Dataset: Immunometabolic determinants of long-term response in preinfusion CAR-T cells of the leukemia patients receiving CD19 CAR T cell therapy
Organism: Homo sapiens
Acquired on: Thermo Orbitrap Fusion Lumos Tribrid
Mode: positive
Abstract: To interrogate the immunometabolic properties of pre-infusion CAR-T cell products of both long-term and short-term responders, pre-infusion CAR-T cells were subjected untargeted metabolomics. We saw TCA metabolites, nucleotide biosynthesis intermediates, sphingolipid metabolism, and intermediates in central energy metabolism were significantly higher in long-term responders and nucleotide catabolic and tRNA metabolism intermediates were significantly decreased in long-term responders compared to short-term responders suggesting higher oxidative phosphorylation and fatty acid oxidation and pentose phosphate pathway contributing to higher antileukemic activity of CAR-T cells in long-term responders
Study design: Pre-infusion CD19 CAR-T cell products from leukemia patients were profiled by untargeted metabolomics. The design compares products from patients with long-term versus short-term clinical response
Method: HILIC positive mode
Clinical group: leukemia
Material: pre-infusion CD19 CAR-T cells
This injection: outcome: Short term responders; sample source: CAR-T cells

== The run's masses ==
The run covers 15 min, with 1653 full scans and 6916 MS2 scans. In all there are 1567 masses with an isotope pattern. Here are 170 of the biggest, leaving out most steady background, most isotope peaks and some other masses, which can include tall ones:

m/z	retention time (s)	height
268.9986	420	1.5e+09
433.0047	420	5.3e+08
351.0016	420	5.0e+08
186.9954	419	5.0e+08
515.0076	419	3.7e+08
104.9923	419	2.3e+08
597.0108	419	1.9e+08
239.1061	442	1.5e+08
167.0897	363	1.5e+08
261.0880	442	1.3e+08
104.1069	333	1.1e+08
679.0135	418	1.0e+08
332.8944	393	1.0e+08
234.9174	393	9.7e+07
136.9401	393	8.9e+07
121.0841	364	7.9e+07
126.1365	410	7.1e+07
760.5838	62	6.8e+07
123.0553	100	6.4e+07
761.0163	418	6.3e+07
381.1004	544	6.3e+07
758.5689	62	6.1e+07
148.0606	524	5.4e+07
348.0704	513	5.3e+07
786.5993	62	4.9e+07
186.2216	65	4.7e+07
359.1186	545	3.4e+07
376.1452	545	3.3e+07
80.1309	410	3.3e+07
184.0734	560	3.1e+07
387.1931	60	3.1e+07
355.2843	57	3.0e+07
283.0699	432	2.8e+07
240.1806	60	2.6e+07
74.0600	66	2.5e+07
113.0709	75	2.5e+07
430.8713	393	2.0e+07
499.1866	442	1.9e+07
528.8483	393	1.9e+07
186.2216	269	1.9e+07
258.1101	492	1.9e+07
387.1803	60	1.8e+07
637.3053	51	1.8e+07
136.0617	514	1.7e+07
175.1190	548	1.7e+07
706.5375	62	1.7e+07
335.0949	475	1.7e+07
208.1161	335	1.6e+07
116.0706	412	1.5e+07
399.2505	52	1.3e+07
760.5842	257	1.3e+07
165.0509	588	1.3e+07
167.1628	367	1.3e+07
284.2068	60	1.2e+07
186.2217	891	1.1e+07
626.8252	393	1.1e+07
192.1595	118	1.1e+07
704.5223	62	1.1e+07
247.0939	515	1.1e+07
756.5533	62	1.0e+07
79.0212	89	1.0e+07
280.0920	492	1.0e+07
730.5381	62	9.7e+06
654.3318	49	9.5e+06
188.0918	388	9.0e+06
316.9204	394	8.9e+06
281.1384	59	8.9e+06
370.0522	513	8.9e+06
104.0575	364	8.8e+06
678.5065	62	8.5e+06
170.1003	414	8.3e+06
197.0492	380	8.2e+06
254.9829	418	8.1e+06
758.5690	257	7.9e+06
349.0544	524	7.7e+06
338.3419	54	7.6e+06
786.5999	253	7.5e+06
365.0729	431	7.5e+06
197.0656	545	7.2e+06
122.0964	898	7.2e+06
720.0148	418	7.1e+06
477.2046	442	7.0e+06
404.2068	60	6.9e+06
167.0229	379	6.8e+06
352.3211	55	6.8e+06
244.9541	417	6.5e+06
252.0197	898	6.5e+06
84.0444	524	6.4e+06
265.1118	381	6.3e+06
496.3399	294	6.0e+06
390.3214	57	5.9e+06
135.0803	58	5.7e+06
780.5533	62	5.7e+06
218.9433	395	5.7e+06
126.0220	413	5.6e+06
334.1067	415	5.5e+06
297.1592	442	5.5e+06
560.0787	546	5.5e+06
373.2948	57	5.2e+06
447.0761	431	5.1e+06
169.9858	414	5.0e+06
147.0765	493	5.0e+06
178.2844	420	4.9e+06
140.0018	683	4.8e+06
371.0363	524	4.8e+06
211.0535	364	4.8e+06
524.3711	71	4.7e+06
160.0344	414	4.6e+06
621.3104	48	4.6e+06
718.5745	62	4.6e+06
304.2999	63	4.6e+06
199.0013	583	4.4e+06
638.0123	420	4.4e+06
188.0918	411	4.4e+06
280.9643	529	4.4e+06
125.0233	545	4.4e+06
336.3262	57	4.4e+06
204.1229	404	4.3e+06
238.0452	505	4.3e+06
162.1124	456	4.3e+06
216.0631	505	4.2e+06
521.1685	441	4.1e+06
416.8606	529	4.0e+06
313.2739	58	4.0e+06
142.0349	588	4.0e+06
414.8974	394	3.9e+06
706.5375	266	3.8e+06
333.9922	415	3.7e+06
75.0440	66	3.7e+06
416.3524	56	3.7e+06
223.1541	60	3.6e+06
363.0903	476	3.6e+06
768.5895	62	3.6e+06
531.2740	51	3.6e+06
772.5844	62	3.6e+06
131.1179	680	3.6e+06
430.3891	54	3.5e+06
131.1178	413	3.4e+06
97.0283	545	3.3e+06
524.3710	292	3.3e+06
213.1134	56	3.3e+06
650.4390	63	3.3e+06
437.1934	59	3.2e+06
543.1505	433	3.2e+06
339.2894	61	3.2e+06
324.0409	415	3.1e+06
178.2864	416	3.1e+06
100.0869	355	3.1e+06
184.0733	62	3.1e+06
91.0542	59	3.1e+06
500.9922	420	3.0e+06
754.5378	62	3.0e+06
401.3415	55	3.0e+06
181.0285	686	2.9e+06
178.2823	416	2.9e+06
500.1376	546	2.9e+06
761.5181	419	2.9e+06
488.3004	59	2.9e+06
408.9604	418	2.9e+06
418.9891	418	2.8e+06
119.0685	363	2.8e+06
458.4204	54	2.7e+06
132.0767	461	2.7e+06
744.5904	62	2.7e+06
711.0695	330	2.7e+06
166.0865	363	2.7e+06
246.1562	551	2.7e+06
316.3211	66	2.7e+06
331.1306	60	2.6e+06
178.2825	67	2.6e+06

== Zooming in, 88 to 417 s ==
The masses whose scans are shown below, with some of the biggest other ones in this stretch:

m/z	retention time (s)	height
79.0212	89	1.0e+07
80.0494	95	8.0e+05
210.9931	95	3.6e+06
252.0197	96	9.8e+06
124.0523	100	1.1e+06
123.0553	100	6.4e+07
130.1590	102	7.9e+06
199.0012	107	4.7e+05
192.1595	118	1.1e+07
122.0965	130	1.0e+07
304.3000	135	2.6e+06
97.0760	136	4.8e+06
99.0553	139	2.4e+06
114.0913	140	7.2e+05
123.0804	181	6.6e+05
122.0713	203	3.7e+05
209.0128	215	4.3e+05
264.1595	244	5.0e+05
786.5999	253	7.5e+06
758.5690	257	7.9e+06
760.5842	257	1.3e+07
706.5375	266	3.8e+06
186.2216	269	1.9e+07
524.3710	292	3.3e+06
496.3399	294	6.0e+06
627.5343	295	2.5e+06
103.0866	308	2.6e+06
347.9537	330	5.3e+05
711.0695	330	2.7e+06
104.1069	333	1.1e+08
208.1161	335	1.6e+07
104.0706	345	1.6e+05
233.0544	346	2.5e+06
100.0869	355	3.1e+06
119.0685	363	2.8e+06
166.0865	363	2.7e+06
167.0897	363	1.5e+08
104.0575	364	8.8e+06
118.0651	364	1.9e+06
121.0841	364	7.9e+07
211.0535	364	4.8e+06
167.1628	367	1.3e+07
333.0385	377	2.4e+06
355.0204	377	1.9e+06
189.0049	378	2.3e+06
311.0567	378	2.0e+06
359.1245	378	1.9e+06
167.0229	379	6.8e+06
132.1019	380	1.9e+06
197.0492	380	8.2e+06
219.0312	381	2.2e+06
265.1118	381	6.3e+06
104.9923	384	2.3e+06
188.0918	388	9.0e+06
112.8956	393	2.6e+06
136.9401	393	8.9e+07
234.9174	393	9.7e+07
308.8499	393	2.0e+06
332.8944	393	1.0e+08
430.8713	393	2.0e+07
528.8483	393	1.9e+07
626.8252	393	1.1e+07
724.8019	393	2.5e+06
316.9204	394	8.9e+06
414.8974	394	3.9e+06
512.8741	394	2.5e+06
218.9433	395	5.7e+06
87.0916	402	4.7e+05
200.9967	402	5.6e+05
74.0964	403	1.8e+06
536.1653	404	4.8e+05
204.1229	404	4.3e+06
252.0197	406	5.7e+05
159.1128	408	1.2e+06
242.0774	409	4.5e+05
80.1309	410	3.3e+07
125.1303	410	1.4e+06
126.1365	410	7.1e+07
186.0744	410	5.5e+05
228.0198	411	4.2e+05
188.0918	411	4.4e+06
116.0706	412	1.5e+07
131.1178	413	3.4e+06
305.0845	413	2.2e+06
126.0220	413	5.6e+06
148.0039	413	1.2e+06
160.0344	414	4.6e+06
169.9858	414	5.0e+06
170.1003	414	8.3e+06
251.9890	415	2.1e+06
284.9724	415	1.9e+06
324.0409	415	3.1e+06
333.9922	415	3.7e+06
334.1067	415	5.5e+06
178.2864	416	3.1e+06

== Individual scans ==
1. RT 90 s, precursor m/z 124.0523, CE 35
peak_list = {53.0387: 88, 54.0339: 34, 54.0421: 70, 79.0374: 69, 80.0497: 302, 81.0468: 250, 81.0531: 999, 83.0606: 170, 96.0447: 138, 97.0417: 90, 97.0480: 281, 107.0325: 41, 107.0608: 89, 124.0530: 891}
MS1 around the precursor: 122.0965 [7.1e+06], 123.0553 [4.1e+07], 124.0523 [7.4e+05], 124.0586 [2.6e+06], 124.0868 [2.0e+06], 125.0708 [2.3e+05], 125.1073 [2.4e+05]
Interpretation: Small ions: 96.0447 C5H6NO+, 80.0497 C5H6N+, 53.0387 C4H5+. The spectrum may be mixed.

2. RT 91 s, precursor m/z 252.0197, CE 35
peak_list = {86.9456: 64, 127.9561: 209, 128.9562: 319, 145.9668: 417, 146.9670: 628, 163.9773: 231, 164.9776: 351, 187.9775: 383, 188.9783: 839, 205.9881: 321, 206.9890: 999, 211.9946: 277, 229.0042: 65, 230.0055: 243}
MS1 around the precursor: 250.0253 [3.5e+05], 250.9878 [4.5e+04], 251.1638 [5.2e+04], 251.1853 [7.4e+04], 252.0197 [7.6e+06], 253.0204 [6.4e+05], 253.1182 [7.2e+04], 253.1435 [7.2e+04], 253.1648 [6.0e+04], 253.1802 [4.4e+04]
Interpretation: Likely inorganic or metal-containing ion.

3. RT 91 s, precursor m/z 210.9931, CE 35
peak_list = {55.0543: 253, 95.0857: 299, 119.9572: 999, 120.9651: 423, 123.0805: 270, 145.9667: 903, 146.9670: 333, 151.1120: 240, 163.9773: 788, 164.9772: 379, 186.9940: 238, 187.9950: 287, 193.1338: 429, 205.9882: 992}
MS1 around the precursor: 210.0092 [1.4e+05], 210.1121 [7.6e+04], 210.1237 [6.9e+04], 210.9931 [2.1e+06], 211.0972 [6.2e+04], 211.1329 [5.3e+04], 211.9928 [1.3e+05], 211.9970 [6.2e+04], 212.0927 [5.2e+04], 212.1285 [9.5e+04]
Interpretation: Likely inorganic or metal-containing ion.

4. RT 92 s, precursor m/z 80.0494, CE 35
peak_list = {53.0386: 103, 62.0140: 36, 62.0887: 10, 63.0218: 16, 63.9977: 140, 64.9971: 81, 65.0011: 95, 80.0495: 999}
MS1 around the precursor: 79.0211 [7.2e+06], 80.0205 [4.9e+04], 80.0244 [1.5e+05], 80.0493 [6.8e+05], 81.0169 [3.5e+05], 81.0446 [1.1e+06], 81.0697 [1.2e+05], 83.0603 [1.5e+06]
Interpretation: Composition C5H6N+; not identified further.

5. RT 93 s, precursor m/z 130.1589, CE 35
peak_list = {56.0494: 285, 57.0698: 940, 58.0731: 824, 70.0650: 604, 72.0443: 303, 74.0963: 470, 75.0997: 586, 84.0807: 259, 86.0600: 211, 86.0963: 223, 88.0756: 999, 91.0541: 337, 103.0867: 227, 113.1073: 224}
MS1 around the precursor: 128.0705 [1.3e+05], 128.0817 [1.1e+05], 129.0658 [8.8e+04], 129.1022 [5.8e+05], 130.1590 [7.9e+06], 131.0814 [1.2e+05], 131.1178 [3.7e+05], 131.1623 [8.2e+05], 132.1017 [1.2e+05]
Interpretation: Composition C8H20N+; not identified further. May be an in-source fragment. Some main peaks are unassigned, so the spectrum may be mixed.

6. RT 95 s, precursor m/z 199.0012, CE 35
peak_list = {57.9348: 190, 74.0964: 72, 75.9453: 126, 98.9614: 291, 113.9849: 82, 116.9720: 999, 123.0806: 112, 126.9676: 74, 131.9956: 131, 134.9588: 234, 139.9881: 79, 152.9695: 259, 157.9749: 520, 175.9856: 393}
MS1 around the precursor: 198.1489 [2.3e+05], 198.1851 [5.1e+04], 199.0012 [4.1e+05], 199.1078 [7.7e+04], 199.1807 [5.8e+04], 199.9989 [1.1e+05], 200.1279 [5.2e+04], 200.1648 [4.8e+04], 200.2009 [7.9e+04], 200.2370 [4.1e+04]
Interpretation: Likely inorganic or metal-containing ion.

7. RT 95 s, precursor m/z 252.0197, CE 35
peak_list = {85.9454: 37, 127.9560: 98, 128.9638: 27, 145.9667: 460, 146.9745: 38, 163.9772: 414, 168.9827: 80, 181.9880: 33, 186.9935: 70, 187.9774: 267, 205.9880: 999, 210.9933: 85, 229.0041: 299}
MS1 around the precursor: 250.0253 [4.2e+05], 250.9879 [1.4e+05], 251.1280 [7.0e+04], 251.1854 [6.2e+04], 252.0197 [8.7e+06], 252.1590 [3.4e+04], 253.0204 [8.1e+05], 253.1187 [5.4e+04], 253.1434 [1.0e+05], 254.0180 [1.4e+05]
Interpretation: Likely inorganic or metal-containing ion.

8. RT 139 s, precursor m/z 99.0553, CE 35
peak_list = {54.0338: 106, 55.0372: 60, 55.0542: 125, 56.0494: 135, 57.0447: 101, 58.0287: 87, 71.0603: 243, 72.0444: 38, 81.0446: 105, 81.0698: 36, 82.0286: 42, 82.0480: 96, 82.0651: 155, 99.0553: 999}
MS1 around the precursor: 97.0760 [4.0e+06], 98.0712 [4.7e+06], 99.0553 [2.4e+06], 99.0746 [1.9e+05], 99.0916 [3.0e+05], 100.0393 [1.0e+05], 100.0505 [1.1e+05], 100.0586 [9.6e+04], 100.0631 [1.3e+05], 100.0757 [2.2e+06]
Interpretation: Composition C4H7N2O+; not identified further.
Peak formulas, by exact mass: m/z 99.0553 C4H7N2O+ (precursor); m/z 82.0286 C4H4NO+ loss of NH3; m/z 81.0446 C4H5N2+ loss of H2O; m/z 72.0444 C3H6NO+ loss of HCN; m/z 71.0603 C3H7N2+ loss of CO; m/z 58.0287 C2H4NO+ loss of C2H3N; m/z 57.0447 C2H5N2+ loss of C2H2O; m/z 56.0494 C3H6N+ loss of HNCO; m/z 54.0338 C3H4N+ loss of CH3NO

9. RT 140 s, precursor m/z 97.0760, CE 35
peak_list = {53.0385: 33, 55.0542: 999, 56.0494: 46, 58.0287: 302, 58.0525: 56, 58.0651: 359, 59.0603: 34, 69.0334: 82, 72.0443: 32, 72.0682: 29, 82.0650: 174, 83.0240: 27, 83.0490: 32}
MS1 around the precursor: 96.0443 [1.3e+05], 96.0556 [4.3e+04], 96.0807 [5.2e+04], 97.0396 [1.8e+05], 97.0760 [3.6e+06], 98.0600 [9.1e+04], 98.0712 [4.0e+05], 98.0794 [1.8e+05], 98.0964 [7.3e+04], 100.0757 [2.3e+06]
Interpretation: Composition C5H9N2+; not identified further.
Peak formulas, by exact mass: m/z 58.0651 C3H8N+ loss of C2HN; m/z 56.0494 C3H6N+ loss of C2H3N; m/z 55.0542 C4H7+ loss of CH2N2

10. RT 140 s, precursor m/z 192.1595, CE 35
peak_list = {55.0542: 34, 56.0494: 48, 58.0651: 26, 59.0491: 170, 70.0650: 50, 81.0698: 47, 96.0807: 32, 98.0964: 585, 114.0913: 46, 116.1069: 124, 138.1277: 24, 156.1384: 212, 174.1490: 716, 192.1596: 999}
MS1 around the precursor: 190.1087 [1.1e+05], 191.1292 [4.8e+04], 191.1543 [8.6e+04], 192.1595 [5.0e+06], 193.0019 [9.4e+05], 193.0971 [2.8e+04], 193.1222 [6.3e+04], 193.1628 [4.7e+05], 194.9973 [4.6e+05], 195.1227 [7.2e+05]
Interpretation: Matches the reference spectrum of Triisopropanolamine. Formula C9H21NO3, ion [M+H]+, structure CC(O)CN(CC(C)O)CC(C)O. Isomers are not excluded.
Peak formulas, by exact mass: m/z 192.1596 C9H22NO3+ (precursor); m/z 174.1490 C9H20NO2+ loss of H2O; m/z 156.1384 C9H18NO+ loss of 2 H2O; m/z 138.1277 C9H16N+ loss of 3 H2O; m/z 116.1069 C6H14NO+ loss of C3H8O2; m/z 114.0913 C6H12NO+; m/z 98.0964 C6H12N+; m/z 96.0807 C6H10N+; m/z 81.0698 C6H9+; m/z 70.0650 C4H8N+; m/z 59.0491 C3H7O+ loss of C6H15NO2; m/z 58.0651 C3H8N+ loss of C6H14O3; m/z 56.0494 C3H6N+; m/z 55.0542 C4H7+

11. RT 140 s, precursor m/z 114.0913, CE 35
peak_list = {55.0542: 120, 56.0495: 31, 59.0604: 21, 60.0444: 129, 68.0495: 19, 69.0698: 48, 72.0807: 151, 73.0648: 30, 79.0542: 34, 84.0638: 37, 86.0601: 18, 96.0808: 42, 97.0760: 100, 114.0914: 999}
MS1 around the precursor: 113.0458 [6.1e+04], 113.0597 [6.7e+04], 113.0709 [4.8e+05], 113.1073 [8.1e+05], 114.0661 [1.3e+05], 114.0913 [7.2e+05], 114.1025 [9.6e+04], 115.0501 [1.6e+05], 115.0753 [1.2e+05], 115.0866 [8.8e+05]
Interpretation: Composition C6H12NO+; not identified further.
Peak formulas, by exact mass: m/z 114.0914 C6H12NO+ (precursor); m/z 96.0808 C6H10N+ loss of H2O; m/z 86.0601 C4H8NO+ loss of C2H4; m/z 79.0542 C6H7+ loss of H2O + NH3; m/z 73.0648 C4H9O+ loss of C2H3N; m/z 72.0807 C4H10N+ loss of C2H2O; m/z 69.0698 C5H9+ loss of CH3NO; m/z 68.0495 C4H6N+ loss of C2H6O; m/z 60.0444 C2H6NO+ loss of C4H6; m/z 56.0495 C3H6N+ loss of C3H6O; m/z 55.0542 C4H7+ loss of C2H5NO

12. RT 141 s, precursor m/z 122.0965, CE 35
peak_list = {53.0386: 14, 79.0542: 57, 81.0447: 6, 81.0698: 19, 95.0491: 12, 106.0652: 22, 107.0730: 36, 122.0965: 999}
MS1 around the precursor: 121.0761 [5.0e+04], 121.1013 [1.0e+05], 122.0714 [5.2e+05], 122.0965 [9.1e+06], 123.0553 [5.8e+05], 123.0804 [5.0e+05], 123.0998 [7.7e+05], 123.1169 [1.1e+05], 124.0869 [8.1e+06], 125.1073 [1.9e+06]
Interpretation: Composition C8H12N+; not identified further. Class: Pyridines and derivatives.
Peak formulas, by exact mass: m/z 122.0965 C8H12N+ (precursor); m/z 107.0730 C7H9N+•; m/z 106.0652 C7H8N+ loss of CH4; m/z 81.0698 C6H9+ loss of C2H3N; m/z 79.0542 C6H7+ loss of C2H5N; m/z 53.0386 C4H5+ loss of C4H7N

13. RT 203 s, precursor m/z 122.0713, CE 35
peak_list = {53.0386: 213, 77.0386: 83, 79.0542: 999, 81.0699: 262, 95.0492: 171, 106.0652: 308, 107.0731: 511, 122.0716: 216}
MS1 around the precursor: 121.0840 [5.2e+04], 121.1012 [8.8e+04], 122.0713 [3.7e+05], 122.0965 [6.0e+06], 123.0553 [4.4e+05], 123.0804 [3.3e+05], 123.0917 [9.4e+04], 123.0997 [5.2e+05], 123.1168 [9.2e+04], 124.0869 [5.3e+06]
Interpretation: Ion C6H8N3+, likely [M+H]+ of C6H7N3; structure open. The spectrum may be mixed.

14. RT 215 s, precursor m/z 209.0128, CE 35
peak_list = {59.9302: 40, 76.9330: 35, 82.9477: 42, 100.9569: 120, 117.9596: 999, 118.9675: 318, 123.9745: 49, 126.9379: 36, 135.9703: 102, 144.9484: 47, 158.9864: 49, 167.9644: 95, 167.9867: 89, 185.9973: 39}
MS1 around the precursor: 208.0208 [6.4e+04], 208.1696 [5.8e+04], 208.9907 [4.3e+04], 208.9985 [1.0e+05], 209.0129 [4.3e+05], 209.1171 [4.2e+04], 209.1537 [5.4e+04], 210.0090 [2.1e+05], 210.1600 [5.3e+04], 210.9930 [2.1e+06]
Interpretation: Likely inorganic or metal-containing ion.

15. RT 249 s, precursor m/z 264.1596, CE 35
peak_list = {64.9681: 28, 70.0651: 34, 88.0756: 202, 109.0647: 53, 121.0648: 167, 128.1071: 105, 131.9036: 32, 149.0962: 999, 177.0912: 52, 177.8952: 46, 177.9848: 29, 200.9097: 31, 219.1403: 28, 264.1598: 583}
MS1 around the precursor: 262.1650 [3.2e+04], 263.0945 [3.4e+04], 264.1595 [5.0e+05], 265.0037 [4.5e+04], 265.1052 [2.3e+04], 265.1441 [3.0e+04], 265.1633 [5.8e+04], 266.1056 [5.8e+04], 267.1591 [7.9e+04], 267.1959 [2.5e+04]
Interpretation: [M+H]+ of C15H21NO3; a weak lead is 1-(4-methoxyphenyl)-2-methyl-2-morpholin-4-ylpropan-1-one, COc1ccc(C(=O)C(C)(C)N2CCOCC2)cc1 or something close to it. Class: Organooxygen compounds.
Candidates for C15H21NO3 [M+H]+, with the chance of each: 1-(4-methoxyphenyl)-2-methyl-2-morpholin-4-ylpropan-1-one, COc1ccc(C(=O)C(C)(C)N2CCOCC2)cc1: 0.33; 1-(3-methoxyphenyl)-2-methyl-2-morpholin-4-ylpropan-1-one, COc1cccc(C(=O)C(C)(C)N2CCOCC2)c1: 0.26; other: 0.41
Peak formulas, by exact mass: m/z 264.1598 C15H22NO3+ (precursor); m/z 177.0912 C11H13O2+ loss of C4H9NO; m/z 149.0962 C10H13O+ loss of C5H9NO2; m/z 128.1071 C7H14NO+ loss of C8H8O2; m/z 121.0648 C8H9O+ loss of C7H13NO2; m/z 109.0647 C7H9O+ loss of C8H13NO2; m/z 88.0756 C4H10NO+ loss of C11H12O2

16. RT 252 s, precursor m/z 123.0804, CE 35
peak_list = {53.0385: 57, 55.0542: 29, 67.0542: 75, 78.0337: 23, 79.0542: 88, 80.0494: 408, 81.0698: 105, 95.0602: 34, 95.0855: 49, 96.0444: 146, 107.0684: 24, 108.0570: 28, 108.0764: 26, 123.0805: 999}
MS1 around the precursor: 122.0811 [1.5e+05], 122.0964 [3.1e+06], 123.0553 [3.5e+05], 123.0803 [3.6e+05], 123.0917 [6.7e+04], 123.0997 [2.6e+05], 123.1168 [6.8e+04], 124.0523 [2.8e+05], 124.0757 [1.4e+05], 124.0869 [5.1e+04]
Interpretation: Composition C8H11O+; not identified further. A better scan would help confirm this. The spectrum may be mixed.

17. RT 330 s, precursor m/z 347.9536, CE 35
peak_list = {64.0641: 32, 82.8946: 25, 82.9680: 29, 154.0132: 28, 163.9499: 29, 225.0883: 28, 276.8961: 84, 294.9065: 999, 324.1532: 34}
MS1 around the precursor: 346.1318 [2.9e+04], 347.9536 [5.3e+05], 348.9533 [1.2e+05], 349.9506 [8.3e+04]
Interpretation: Likely inorganic or metal-containing ion.

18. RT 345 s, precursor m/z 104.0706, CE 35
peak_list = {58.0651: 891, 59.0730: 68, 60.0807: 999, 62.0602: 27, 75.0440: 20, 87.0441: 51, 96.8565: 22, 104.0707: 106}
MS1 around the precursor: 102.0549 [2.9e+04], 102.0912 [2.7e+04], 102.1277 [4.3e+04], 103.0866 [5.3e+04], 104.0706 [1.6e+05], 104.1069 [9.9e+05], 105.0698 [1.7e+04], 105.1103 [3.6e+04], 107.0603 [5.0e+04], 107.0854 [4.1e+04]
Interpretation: Ion C4H10NO2+, likely [M+H]+ of C4H9NO2; structure open. The spectrum may be mixed.
Peak formulas, by exact mass: m/z 104.0707 C4H10NO2+ (precursor); m/z 87.0441 C4H7O2+ loss of NH3; m/z 60.0807 C3H10N+ loss of CO2; m/z 58.0651 C3H8N+ loss of CH2O2

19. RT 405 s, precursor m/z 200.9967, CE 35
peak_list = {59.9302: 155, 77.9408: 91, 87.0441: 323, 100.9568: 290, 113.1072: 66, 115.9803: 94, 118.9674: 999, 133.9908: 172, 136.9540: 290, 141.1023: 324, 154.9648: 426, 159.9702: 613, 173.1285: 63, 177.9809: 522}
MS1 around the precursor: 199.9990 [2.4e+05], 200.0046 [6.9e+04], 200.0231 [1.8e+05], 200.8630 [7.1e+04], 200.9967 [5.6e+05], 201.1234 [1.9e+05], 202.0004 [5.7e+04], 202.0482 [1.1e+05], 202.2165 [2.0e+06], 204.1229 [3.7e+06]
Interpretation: Likely inorganic or metal-containing ion.

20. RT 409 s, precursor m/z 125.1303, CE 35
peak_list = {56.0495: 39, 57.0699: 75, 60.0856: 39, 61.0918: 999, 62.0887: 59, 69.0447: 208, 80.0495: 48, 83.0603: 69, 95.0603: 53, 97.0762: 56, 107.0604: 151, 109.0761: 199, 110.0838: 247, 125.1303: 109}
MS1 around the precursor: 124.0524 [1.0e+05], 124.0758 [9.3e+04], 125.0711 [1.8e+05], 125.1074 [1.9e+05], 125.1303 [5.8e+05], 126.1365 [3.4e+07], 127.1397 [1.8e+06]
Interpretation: No confident match or formula.

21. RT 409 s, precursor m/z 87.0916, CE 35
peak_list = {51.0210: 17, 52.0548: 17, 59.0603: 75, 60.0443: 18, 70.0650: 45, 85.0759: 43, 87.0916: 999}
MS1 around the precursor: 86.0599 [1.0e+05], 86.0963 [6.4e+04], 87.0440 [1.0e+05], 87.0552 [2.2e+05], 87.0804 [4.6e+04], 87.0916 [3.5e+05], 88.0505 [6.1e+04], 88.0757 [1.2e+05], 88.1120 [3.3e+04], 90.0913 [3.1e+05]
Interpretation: Ion C4H11N2+, likely [M+H]+ of C4H10N2; structure open. The spectrum may be mixed.
Candidates for C4H10N2 [M+H]+, with the chance of each: Piperazine, C1CNCCN1: 0.22; 2-methylazetidin-2-amine, CC1(N)CCN1: 0.05; pyrrolidin-3-amine, NC1CCNC1: 0.04; other: 0.69
Peak formulas, by exact mass: m/z 87.0916 C4H11N2+ (precursor); m/z 70.0650 C4H8N+ loss of NH3; m/z 59.0603 C2H7N2+ loss of C2H4

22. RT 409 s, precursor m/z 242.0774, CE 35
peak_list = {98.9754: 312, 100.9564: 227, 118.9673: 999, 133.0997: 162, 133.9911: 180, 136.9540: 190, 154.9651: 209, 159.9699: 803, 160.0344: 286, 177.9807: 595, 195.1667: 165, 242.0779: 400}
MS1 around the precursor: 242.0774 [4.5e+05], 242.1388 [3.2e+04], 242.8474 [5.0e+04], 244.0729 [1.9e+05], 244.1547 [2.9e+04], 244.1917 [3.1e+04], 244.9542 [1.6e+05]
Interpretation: Likely inorganic or metal-containing ion.

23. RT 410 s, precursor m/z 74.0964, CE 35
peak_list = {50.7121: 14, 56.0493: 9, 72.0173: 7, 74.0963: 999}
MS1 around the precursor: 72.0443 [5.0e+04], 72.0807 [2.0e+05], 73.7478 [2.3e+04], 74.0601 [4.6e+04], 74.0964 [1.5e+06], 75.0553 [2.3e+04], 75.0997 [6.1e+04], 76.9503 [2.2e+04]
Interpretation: Composition C4H12N+; not identified further. A better scan would help confirm this.

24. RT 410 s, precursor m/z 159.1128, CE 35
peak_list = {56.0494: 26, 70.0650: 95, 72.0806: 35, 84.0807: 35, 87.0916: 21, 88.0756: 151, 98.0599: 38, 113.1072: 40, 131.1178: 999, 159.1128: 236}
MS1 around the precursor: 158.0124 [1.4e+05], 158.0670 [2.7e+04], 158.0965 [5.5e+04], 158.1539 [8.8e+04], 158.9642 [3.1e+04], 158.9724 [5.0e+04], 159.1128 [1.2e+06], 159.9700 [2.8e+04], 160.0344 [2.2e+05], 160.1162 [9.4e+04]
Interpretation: Likely 4-(2-hydroxyethyl)piperazine-1-carbaldehyde, O=CN1CCN(CCO)CC1 (C7H14N2O2, [M+H]+). Class: Diazinanes.
Candidates for C7H14N2O2 [M+H]+, with the chance of each: 4-(2-hydroxyethyl)piperazine-1-carbaldehyde, O=CN1CCN(CCO)CC1: 0.74; 1-(2-hydroxyethyl)-3-methylpiperazin-2-one, CC1NCCN(CCO)C1=O: 0.03; other: 0.23
Peak formulas, by exact mass: m/z 159.1128 C7H15N2O2+ (precursor); m/z 131.1178 C6H15N2O+ loss of CO; m/z 113.1072 C6H13N2+ loss of CH2O2; m/z 88.0756 C4H10NO+ loss of C3H5NO; m/z 70.0650 C4H8N+ loss of C3H7NO2

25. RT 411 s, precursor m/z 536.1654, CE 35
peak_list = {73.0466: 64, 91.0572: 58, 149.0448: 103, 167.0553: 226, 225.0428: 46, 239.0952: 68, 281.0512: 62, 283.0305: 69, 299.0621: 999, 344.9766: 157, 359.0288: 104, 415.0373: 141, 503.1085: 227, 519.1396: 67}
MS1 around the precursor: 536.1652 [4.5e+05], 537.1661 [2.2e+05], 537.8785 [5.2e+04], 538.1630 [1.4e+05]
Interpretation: Likely siloxane background ion.

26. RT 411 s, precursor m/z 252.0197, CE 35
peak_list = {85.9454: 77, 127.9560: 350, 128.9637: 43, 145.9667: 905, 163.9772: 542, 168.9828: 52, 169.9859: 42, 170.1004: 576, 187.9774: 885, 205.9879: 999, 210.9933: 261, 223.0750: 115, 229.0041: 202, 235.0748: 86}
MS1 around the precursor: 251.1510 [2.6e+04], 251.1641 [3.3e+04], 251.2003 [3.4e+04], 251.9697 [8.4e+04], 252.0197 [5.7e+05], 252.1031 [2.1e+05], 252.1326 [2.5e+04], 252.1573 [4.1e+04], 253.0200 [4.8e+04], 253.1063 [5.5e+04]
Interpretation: Likely inorganic or metal-containing ion.

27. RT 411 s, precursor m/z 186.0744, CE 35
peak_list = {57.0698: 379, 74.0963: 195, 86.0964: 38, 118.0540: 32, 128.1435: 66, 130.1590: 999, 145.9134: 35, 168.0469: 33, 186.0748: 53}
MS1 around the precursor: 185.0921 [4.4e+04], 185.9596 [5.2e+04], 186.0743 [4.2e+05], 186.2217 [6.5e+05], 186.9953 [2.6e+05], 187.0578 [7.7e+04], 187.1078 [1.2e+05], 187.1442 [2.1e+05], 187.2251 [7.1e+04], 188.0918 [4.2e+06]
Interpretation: Small ions: 74.0963 C4H12N+, 57.0698 C4H9+. The spectrum may be mixed.

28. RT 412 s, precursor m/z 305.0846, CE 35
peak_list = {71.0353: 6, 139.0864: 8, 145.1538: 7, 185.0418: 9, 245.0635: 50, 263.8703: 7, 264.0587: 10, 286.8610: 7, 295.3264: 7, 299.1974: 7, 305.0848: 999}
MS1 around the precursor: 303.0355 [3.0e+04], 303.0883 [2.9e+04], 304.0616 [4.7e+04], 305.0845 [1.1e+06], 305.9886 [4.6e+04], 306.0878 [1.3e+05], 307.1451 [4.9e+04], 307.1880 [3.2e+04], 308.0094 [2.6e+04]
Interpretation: Best ion formula, uncertain: C10H18NaO9+.
Peak formulas, by exact mass: m/z 305.0848 C10H18NaO9+ (precursor); m/z 245.0635 C8H14NaO7+ loss of C2H4O2; m/z 185.0418 C6H10NaO5+ loss of C4H8O4

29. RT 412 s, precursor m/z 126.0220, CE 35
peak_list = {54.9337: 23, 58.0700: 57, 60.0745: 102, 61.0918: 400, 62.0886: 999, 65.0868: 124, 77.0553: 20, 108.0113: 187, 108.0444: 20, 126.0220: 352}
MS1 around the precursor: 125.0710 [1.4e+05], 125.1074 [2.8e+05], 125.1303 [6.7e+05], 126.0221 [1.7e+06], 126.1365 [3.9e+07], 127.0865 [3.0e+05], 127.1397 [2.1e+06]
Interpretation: Composition C2H8NO3S+; not identified further. Some main peaks are unassigned, so the spectrum may be mixed. The spectrum may be mixed.

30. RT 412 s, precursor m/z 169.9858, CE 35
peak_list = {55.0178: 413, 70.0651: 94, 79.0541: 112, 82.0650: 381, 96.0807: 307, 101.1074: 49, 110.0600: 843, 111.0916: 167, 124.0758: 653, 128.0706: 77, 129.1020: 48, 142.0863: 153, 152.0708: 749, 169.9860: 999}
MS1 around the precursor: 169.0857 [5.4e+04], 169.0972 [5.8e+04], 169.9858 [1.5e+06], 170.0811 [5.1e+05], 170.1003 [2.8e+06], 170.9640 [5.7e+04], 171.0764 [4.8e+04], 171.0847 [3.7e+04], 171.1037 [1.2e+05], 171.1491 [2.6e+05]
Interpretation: No annotation. The spectrum may be mixed.

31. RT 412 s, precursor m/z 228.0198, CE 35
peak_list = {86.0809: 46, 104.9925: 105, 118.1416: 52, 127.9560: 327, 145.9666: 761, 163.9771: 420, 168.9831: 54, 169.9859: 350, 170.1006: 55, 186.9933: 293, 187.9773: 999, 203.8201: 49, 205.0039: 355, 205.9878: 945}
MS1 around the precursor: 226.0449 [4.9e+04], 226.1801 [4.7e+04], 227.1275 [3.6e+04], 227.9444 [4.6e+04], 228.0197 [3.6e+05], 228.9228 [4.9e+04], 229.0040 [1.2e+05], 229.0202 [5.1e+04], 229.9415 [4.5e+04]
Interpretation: Likely inorganic or metal-containing ion.

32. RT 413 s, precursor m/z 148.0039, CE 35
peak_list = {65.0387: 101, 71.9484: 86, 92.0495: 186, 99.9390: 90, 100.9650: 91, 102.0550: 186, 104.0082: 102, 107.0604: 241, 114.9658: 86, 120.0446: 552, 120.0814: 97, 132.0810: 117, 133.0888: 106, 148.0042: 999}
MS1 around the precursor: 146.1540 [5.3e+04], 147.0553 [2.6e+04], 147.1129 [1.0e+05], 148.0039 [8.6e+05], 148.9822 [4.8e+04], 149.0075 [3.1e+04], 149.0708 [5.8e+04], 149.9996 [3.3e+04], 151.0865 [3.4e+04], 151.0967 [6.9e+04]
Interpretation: Composition C2H7NNaO3S+; not identified further. This ion alone may not settle the call.

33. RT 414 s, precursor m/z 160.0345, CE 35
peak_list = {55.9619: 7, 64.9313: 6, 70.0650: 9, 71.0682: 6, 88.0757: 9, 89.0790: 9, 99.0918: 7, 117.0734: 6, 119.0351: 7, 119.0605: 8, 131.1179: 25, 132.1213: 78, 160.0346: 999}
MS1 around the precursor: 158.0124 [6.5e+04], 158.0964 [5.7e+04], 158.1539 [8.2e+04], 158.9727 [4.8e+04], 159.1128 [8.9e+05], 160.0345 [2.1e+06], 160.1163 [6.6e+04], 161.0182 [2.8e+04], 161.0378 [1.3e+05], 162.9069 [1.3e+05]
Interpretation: Not annotated.

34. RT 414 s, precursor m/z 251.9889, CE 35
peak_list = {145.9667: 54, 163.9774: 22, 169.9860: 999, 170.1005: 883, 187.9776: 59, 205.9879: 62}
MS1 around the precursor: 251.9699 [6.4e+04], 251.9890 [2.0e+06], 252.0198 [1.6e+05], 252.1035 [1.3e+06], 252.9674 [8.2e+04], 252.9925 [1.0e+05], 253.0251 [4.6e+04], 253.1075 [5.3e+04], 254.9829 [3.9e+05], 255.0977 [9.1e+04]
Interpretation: Likely inorganic or metal-containing ion.

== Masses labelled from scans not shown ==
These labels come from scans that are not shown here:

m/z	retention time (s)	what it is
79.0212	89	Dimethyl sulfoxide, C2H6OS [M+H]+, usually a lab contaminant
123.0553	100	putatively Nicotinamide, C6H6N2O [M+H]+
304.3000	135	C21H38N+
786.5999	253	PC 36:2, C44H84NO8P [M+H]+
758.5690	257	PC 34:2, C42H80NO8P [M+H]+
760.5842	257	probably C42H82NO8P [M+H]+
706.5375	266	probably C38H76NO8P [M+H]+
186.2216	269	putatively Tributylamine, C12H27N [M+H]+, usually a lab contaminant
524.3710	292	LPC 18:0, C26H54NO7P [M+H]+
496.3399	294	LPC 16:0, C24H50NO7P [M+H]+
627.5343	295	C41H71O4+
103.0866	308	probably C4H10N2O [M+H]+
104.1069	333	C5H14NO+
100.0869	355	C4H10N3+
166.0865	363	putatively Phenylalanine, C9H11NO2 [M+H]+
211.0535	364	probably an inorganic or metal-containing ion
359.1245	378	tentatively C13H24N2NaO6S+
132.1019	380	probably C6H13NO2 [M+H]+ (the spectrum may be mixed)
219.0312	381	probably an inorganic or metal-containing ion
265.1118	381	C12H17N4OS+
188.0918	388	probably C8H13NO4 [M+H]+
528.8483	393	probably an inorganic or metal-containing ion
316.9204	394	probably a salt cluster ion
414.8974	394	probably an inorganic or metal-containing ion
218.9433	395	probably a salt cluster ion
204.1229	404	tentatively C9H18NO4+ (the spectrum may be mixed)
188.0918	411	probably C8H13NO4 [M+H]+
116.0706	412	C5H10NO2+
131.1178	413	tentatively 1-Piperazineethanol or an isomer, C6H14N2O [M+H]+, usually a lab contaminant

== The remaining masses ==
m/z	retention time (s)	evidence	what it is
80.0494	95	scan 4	probably C5H6N+
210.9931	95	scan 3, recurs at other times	probably an inorganic or metal-containing ion (perhaps background, or a peak's tail)
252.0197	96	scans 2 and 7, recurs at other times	probably an inorganic or metal-containing ion (perhaps background, or a peak's tail)
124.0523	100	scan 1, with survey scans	probably an isotope peak of 123.0553
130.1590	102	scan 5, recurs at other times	probably C8H20N+ (the spectrum may be mixed) (perhaps background, or a peak's tail)
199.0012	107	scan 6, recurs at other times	probably an inorganic or metal-containing ion (perhaps background, or a peak's tail)
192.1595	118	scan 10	putatively Triisopropanolamine, C9H21NO3 [M+H]+, usually a lab contaminant
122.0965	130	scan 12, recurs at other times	C8H12N+ (perhaps background, or a peak's tail)
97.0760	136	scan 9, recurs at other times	C5H9N2+ (perhaps background, or a peak's tail)
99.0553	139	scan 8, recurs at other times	C4H7N2O+ (perhaps background, or a peak's tail)
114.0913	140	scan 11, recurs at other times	C6H12NO+ (perhaps background, or a peak's tail)
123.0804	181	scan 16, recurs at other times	probably C8H11O+ (the spectrum may be mixed) (perhaps background, or a peak's tail)
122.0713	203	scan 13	probably C6H7N3 [M+H]+ (the spectrum may be mixed)
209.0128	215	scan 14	probably an inorganic or metal-containing ion
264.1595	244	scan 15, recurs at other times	tentatively 1-(4-methoxyphenyl)-2-methyl-2-morpholin-4-ylpropan-1-one or an isomer, C15H21NO3 [M+H]+, usually a lab contaminant (perhaps background, or a peak's tail)
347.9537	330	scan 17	probably an inorganic or metal-containing ion
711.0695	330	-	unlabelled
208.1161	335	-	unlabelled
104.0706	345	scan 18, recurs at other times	probably C4H9NO2 [M+H]+ (the spectrum may be mixed) (perhaps background, or a peak's tail)
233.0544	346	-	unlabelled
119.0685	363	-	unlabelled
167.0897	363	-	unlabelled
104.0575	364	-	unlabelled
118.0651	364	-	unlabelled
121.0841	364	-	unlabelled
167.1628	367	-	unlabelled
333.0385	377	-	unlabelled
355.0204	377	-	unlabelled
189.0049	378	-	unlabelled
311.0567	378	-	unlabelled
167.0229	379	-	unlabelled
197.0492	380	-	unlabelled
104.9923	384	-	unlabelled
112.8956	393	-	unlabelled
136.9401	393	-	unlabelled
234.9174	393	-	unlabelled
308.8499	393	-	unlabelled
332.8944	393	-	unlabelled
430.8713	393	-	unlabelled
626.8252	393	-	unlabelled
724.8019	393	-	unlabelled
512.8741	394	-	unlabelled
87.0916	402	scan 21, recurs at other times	probably C4H10N2 [M+H]+ (the spectrum may be mixed) (perhaps background, or a peak's tail)
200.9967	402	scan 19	probably an inorganic or metal-containing ion
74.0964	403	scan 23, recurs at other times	probably C4H12N+ (perhaps background, or a peak's tail)
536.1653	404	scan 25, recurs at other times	probably a siloxane background ion (perhaps background, or a peak's tail)
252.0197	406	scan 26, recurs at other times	probably an inorganic or metal-containing ion (perhaps background, or a peak's tail)
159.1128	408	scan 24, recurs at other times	likely 4-(2-hydroxyethyl)piperazine-1-carbaldehyde, C7H14N2O2 [M+H]+, usually a lab contaminant (perhaps background, or a peak's tail)
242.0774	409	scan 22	probably an inorganic or metal-containing ion
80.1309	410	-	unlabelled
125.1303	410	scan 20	unlabelled
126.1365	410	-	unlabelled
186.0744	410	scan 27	unlabelled
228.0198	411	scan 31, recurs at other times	probably an inorganic or metal-containing ion (perhaps background, or a peak's tail)
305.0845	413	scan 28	tentatively C10H18NaO9+
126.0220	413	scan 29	probably C2H8NO3S+ (the spectrum may be mixed)
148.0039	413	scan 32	probably C2H7NNaO3S+
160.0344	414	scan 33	unlabelled
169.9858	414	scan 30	unlabelled
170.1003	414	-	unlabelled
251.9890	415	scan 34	probably an inorganic or metal-containing ion
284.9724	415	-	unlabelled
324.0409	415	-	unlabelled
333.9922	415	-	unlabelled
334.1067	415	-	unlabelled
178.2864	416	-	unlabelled